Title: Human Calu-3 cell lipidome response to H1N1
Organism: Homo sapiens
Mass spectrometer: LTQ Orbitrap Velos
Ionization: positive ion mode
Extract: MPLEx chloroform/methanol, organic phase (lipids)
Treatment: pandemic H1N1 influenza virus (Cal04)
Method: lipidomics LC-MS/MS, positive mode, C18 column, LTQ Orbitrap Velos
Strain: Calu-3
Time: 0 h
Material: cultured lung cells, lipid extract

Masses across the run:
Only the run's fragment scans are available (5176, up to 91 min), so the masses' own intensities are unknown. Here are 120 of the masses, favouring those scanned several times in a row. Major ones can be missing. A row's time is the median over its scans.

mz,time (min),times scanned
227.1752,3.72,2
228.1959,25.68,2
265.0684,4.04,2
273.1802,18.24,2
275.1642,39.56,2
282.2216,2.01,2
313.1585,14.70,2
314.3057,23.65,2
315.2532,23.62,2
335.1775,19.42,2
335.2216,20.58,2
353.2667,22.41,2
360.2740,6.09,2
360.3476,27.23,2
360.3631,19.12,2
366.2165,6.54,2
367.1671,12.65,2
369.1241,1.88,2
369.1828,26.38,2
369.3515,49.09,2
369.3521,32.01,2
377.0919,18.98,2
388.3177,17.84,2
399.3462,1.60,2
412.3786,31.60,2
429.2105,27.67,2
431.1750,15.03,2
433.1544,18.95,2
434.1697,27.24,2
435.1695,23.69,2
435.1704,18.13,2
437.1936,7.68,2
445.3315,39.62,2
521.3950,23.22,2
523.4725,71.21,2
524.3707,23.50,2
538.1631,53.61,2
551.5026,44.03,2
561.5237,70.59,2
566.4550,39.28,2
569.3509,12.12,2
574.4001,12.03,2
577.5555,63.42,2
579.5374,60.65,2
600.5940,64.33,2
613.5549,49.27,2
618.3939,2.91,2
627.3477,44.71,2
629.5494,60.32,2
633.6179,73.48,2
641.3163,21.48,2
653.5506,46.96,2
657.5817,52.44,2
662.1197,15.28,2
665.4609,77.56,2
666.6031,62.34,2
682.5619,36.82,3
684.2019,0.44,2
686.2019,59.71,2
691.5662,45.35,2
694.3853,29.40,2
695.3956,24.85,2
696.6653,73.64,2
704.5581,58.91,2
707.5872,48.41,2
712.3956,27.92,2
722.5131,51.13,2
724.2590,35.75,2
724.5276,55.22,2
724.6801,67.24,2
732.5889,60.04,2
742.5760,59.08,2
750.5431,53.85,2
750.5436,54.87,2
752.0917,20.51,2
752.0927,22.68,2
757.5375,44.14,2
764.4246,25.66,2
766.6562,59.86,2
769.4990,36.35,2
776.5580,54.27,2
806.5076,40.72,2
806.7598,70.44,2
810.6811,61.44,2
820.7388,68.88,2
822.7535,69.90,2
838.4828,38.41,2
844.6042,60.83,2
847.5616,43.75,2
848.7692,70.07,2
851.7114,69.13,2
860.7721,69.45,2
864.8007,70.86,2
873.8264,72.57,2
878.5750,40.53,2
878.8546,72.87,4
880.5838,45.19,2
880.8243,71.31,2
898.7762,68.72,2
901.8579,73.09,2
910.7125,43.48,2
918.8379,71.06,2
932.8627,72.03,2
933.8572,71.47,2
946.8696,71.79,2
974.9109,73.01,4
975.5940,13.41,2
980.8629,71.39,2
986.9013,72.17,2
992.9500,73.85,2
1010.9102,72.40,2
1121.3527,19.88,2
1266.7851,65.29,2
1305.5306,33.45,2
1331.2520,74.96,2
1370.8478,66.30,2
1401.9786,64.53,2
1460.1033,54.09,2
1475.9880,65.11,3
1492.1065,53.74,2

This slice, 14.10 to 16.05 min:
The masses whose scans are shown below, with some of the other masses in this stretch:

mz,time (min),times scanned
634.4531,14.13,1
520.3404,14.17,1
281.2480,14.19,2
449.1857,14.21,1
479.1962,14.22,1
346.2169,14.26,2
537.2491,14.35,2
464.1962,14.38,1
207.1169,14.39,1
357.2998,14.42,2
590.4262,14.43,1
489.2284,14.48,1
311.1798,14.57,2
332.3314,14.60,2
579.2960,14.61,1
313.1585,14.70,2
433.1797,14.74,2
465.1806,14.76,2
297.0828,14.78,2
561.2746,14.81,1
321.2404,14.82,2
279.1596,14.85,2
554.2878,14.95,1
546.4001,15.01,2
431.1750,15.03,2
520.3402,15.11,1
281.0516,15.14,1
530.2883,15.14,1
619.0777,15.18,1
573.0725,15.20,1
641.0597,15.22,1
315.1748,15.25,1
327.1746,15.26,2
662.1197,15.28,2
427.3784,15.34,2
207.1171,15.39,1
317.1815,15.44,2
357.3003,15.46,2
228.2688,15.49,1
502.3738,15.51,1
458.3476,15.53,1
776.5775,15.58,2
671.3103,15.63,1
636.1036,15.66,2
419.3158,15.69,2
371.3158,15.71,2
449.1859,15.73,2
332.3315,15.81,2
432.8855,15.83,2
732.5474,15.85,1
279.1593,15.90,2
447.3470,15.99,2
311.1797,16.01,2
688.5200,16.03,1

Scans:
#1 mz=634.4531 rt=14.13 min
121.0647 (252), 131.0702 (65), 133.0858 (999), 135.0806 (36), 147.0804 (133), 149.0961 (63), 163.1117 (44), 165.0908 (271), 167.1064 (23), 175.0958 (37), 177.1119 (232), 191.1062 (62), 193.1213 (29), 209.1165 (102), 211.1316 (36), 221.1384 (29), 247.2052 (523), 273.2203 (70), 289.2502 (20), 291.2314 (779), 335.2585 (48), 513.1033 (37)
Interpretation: Tentatively Nonoxynol-9, CCCCCCCCCc1ccc(OCCOCCOCCOCCOCCOCCOCCOCCOCCO)cc1 (C33H60O10, [M+NH4]+). (p = 0.52). Class: Phenol ethers.
Assigned peaks: 121.0647 = C8H9O+; 131.0702 = C6H11O3+; 133.0858 = C6H13O3+; 147.0804 = C10H11O+; 149.0961 = C10H13O+; 163.1117 = C11H15O+; 165.0908 = C10H13O2+; 177.1119 = C8H17O4+; 191.1062 = C12H15O2+; 209.1165 = C12H17O3+; 247.2052 = C17H27O+; 273.2203 = C19H29O+; 291.2314 = C19H31O2+; 335.2585 = C21H35O3+
Possible structures for C33H60O10 [M+NH4]+ (probability): Nonoxynol-9, CCCCCCCCCc1ccc(OCCOCCOCCOCCOCCOCCOCCOCCOCCO)cc1: 52%; CCC(C)CCC(CC)c1ccc(OCCOCCOCCOCCOCCOCCOCCOCCOCCO)cc1: 7%; CCC(C)CC(C)(CC)c1ccc(OCCOCCOCCOCCOCCOCCOCCOCCOCCO)cc1: 6%; CCCCCCC(C)(C)c1ccc(OCCOCCOCCOCCOCCOCCOCCOCCOCCO)cc1: 5%; none of these: 30%

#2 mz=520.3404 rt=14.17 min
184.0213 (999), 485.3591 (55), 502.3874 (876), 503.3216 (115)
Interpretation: Best ion formula, uncertain: C26H51NO7P+. This scan alone may not settle the call. Some main peaks are unassigned, so the spectrum may be mixed.

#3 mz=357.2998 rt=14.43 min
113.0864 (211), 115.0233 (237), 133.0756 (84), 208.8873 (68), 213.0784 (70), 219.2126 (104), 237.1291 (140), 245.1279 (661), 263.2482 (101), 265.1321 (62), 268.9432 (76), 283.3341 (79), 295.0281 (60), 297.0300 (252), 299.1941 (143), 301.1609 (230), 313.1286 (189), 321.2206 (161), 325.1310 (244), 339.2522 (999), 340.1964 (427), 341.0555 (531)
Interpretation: The ion is C21H41O4+. This scan alone may not settle the call. Some main peaks are unassigned, so the spectrum may be mixed.

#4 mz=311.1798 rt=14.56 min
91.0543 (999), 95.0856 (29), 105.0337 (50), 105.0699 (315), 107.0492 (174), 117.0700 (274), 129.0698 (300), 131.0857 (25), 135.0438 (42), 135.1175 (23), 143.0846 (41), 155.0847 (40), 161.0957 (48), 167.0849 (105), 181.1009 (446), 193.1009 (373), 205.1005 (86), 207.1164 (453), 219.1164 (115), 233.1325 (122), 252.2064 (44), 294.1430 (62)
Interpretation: Best ion formula, uncertain: C24H23+. (p = 0.50).
Assigned peaks: 91.0543 = C7H7+; 105.0699 = C8H9+; 117.0700 = C9H9+; 129.0698 = C10H9+; 143.0846 = C11H11+; 167.0849 = C13H11+; 181.1009 = C14H13+; 193.1009 = C15H13+; 205.1005 = C16H13+; 207.1164 = C16H15+; 219.1164 = C17H15+; 233.1325 = C18H17+

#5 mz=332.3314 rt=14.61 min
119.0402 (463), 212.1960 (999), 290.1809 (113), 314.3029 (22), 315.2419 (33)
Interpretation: Best ion formula, uncertain: C23H42N+.

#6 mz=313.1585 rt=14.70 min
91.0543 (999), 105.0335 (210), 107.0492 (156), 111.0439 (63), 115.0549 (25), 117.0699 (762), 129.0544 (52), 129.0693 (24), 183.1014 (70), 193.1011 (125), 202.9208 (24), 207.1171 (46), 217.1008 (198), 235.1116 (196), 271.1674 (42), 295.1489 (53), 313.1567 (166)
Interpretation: Ion C23H21O+, likely [M+H]+ of C23H20O; structure open. This scan alone may not settle the call. (p = 0.72).
Assigned peaks: 91.0543 = C7H7+; 105.0335 = C7H5O+; 107.0492 = C7H7O+; 117.0699 = C9H9+; 193.1011 = C15H13+; 207.1171 = C16H15+; 217.1008 = C17H13+; 235.1116 = C17H15O+; 295.1489 = C23H19+; 313.1567 = C23H21O+ (precursor)

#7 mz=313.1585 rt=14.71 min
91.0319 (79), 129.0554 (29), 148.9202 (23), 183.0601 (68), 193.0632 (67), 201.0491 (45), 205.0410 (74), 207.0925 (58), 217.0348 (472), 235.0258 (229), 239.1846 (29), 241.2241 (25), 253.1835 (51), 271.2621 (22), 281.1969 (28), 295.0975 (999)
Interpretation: The ion is C23H21O+. This scan alone may not settle the call. Some main peaks are unassigned, so the spectrum may be mixed.

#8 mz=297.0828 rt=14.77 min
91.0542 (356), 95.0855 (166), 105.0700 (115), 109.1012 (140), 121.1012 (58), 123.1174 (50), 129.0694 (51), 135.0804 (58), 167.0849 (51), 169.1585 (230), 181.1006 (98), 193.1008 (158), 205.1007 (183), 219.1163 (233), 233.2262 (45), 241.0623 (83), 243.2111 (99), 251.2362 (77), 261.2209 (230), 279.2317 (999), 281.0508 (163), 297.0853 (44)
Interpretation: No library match. No confident formula. Low-mass fragments fit 135.0804 C9H11O+, 129.0694 C10H9+, 105.0700 C8H9+, 95.0855 C7H11+, 91.0542 C7H7+. Commonly read as 91.0542 (benzyl or tropylium), though other structures fit.

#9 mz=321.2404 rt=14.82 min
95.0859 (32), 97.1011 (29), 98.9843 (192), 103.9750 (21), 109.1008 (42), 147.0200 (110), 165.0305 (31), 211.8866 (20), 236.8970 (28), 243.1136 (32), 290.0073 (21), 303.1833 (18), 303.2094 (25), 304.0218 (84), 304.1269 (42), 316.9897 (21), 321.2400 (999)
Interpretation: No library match. No confident formula. Low-mass fragments fit 109.1008 C8H13+, 97.1011 C7H13+, 95.0859 C7H11+.

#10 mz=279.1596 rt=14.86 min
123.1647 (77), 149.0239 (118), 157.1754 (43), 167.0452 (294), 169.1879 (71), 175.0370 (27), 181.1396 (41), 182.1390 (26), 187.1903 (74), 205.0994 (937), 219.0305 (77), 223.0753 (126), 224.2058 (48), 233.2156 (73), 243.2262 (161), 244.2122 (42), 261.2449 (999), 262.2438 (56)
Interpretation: The ion is C16H23O4+. This scan alone may not settle the call.

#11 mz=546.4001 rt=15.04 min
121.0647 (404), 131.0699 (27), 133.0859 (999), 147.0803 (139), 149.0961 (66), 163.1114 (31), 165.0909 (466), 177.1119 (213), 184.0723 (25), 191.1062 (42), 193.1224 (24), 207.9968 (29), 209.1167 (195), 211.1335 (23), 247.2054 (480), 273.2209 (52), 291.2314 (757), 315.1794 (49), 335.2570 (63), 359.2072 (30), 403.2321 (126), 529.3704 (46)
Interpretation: Tentatively CCCCCCCCCc1ccc(OCCOCCOCCOCCOCCOCCOCCO)cc1 or a related isomer (C29H52O8, [M+NH4]+). (p = 0.51).
Assigned peaks: 121.0647 = C8H9O+; 147.0803 = C10H11O+; 149.0961 = C10H13O+; 165.0909 = C10H13O2+; 191.1062 = C12H15O2+; 209.1167 = C12H17O3+; 247.2054 = C17H27O+; 273.2209 = C19H29O+; 291.2314 = C19H31O2+; 315.1794 = C16H27O6+; 403.2321 = C20H35O8+
Possible structures for C29H52O8 [M+NH4]+ (probability): CCCCCCCCCc1ccc(OCCOCCOCCOCCOCCOCCOCCO)cc1: 18%; CCCCCCC(C)(C)c1ccc(OCCOCCOCCOCCOCCOCCOCCO)cc1: 17%; none of these: 65%

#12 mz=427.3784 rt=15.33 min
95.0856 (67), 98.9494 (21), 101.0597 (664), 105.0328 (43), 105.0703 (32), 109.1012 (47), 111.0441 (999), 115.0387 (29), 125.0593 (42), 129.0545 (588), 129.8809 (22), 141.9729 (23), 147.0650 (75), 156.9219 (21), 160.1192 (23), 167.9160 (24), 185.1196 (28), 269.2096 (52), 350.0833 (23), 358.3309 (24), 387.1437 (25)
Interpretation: Ion C26H51O4+, likely [M+H]+ of C26H50O4; structure open. (p = 0.98). Class: Fatty Acyls.
Assigned peaks: 95.0856 = C7H11+; 101.0597 = C5H9O2+; 105.0328 = C7H5O+; 109.1012 = C8H13+; 111.0441 = C6H7O2+; 125.0593 = C7H9O2+; 129.0545 = C6H9O3+; 147.0650 = C6H11O4+
Possible structures for C26H50O4 [M+H]+ (probability): bis(8-methylnonyl) hexanedioate, CC(C)CCCCCCCOC(=O)CCCCC(=O)OCCCCCCCC(C)C: 21%; didecyl hexanedioate, CCCCCCCCCCOC(=O)CCCCC(=O)OCCCCCCCCCC: 8%; bis(5-methyl-2-propan-2-ylhexyl) hexanedioate, CC(C)CCC(COC(=O)CCCCC(=O)OCC(CCC(C)C)C(C)C)C(C)C: 3%; none of these: 68%

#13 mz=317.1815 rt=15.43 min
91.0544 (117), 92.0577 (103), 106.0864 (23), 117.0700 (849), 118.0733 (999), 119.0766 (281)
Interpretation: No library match. No confident formula. Low-mass fragments fit 117.0700 C9H9+, 91.0544 C7H7+.

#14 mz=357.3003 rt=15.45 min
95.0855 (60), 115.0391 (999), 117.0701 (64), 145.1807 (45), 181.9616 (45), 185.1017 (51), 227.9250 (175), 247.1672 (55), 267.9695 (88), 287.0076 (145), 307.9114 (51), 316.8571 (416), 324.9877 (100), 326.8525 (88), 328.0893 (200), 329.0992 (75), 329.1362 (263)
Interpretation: Ion C21H41O4+, likely [M+H]+ of C21H40O4; structure open.

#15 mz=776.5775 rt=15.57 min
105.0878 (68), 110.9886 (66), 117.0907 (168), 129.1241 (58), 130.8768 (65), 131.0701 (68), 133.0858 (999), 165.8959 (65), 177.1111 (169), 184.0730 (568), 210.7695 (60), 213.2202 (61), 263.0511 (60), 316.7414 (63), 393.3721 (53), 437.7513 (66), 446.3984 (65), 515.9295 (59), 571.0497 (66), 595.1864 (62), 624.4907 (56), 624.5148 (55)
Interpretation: Best ion formula, uncertain: C42H83NO9P+. This scan alone may not settle the call. (p = 0.72).
Assigned peaks: 117.0907 = C6H13O2+; 131.0701 = C6H11O3+; 184.0730 = C5H15NO4P+; 393.3721 = C26H49O2+; 446.3984 = C29H52NO2+

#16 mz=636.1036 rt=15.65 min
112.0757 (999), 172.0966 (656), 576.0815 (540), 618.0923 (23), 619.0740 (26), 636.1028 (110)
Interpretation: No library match. Ranked ion formulas (unconfirmed): C16H31NO23P+ 0.10. Precursor loses C2H4O2 to 576.0815. Low-mass fragments fit 172.0966 C8H14NO3+, 112.0757 C6H10NO+.

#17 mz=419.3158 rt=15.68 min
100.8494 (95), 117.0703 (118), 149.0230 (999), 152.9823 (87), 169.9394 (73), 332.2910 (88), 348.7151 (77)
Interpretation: Ion C26H43O4+, likely [M+H]+ of C26H42O4; structure open. (p = 0.82). Class: Benzene and substituted derivatives.
Assigned peaks: 117.0703 = C9H9+; 149.0230 = C8H5O3+
Possible structures for C26H42O4 [M+H]+ (probability): Diisononyl phthalate, CC(C)CCCCCCOC(=O)c1ccccc1C(=O)OCCCCCCC(C)C: 20%; Octyl decyl phthalate, CCCCCCCCCCOC(=O)c1ccccc1C(=O)OCCCCCCCC: 6%; Dinonyl phthalate, CCCCCCCCCOC(=O)c1ccccc1C(=O)OCCCCCCCCC: 3%; Di(2-nonyl) phthalate, CCCCCCCC(C)OC(=O)c1ccccc1C(=O)OC(C)CCCCCCC: 3%; none of these: 68%

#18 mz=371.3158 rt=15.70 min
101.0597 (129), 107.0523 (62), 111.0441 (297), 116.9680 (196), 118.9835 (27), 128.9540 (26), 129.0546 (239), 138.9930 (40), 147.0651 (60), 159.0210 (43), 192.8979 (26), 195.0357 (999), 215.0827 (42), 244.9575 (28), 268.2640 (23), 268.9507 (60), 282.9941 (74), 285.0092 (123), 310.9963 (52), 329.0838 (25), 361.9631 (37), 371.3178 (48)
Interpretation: The ion is C22H43O4+.

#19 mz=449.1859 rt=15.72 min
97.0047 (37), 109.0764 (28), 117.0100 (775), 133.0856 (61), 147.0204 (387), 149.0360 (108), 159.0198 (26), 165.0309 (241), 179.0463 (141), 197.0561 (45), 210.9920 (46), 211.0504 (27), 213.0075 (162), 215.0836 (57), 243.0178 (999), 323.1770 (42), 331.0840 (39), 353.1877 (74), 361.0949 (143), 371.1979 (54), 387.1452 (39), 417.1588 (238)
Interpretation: Best ion formula, uncertain: C20H35O7P2+. (p = 0.58).
Assigned peaks: 133.0856 = C6H13O3+; 147.0204 = C5H8O3P+; 149.0360 = C5H10O3P+; 165.0309 = C5H10O4P+; 179.0463 = C6H12O4P+; 210.9920 = C5H9O5P2+; 213.0075 = C5H11O5P2+; 215.0836 = C10H16O3P+; 243.0178 = C6H13O6P2+; 323.1770 = C18H28O3P+; 353.1877 = C19H30O4P+; 361.0949 = C15H23O6P2+; 417.1588 = C19H31O6P2+

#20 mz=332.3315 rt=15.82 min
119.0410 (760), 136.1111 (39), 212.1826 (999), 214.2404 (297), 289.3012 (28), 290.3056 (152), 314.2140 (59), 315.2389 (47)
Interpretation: Best ion formula, uncertain: C23H42N+.

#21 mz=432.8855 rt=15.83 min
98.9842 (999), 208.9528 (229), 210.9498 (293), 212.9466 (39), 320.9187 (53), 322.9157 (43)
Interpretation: Likely inorganic or metal-containing ion. (p = 0.80)

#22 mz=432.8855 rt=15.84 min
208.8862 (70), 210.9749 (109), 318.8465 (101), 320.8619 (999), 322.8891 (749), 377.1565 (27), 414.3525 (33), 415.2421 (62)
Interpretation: Likely inorganic or metal-containing ion. This scan alone may not settle the call. (p = 0.78)

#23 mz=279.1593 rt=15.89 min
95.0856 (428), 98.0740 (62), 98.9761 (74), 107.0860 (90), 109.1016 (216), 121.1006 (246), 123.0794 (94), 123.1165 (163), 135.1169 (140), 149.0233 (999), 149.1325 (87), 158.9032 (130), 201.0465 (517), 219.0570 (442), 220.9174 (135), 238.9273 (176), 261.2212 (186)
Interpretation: Ion C16H23O4+, likely [M+H]+ of C16H22O4; structure open. (p = 0.98). Class: Benzene and substituted derivatives.
Assigned peaks: 95.0856 = C7H11+; 107.0860 = C8H11+; 109.1016 = C8H13+; 121.1006 = C9H13+; 123.0794 = C8H11O+; 123.1165 = C9H15+; 135.1169 = C10H15+; 149.0233 = C8H5O3+; 149.1325 = C11H17+

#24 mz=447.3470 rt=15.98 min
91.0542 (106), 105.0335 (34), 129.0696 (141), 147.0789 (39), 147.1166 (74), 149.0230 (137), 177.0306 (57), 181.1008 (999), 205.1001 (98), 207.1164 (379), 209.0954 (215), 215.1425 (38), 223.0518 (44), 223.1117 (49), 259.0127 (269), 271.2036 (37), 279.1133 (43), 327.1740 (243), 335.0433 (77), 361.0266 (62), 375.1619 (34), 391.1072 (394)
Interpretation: Best ion formula, uncertain: C28H47O4+. (p = 0.54). Class: Benzene and substituted derivatives.
Assigned peaks: 91.0542 = C7H7+; 129.0696 = C10H9+; 147.1166 = C11H15+; 149.0230 = C8H5O3+; 181.1008 = C14H13+; 207.1164 = C16H15+; 209.0954 = C15H13O+; 223.1117 = C16H15O+

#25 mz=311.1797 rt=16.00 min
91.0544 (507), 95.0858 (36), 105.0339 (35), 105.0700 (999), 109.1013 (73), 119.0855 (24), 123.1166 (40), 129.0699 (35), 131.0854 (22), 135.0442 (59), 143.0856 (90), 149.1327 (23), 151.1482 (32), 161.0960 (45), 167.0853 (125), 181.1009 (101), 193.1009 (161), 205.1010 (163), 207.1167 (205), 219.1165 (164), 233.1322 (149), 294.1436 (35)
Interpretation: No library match. Ranked ion formulas (unconfirmed): C24H23+ 0.77; C16H27N2O2S+ 0.15. Assuming C24H23+: assigned ions: 233.1322 C18H17+, 219.1165 C17H15+, 207.1167 C16H15+, 205.1010 C16H13+, 193.1009 C15H13+, 181.1009 C14H13+, 167.0853 C13H11+, 143.0856 C11H11+, 109.1013 C8H13+, 105.0700 C8H9+, 91.0544 C7H7+. Precursor loses C6H6 to 233.1322.

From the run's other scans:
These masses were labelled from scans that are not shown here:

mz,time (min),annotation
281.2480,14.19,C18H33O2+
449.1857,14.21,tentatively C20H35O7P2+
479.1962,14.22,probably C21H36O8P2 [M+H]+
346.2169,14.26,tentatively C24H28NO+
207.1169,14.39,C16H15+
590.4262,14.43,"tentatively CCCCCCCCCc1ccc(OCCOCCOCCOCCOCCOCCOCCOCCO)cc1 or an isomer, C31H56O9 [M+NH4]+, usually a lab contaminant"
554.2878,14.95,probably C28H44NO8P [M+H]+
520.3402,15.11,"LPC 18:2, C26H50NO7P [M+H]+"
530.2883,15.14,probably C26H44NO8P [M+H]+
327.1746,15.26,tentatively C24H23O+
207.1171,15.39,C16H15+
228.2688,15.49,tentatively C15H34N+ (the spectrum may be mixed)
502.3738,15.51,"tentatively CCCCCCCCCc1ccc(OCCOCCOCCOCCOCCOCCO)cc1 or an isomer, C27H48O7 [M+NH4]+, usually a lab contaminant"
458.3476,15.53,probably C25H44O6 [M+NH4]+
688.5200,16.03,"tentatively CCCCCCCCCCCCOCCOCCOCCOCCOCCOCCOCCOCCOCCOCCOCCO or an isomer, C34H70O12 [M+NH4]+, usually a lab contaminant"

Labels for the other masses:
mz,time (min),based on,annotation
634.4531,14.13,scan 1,"tentatively Nonoxynol-9, C33H60O10 [M+NH4]+, usually a lab contaminant"
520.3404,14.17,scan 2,tentatively C26H51NO7P+ (the spectrum may be mixed)
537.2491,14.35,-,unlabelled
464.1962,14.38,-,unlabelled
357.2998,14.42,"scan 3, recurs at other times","probably C21H41O4+ (the spectrum may be mixed) (perhaps background, or a peak's tail)"
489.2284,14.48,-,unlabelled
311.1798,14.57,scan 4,tentatively C24H23+
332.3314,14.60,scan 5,tentatively C23H42N+
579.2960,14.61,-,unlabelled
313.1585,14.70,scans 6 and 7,probably C23H20O [M+H]+
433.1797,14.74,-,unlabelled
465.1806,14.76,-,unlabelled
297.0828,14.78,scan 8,unlabelled
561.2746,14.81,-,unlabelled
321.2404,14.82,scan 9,unlabelled
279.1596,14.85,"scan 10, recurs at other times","probably C16H23O4+ (perhaps background, or a peak's tail)"
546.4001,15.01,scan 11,"tentatively CCCCCCCCCc1ccc(OCCOCCOCCOCCOCCOCCOCCO)cc1 or an isomer, C29H52O8 [M+NH4]+, usually a lab contaminant"
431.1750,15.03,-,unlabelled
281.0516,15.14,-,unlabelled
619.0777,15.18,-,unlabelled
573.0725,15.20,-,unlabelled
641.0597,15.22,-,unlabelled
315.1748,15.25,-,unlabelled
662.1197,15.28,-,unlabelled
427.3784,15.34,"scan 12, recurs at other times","probably C26H50O4 [M+H]+ (perhaps background, or a peak's tail)"
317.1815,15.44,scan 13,unlabelled
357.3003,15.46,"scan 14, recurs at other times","probably C21H40O4 [M+H]+ (perhaps background, or a peak's tail)"
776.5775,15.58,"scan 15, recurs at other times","tentatively C42H83NO9P+ (perhaps background, or a peak's tail)"
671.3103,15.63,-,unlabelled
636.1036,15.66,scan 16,unlabelled
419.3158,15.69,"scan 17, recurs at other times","probably C26H42O4 [M+H]+ (perhaps background, or a peak's tail)"
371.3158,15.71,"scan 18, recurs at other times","probably C22H43O4+ (perhaps background, or a peak's tail)"
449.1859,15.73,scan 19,tentatively C20H35O7P2+
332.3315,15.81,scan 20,tentatively C23H42N+
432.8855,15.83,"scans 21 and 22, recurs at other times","probably an inorganic or metal-containing ion (perhaps background, or a peak's tail)"
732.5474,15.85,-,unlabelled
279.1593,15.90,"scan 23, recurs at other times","probably C16H22O4 [M+H]+ (perhaps background, or a peak's tail)"
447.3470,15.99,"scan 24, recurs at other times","tentatively C28H47O4+ (perhaps background, or a peak's tail)"
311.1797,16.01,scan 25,unlabelled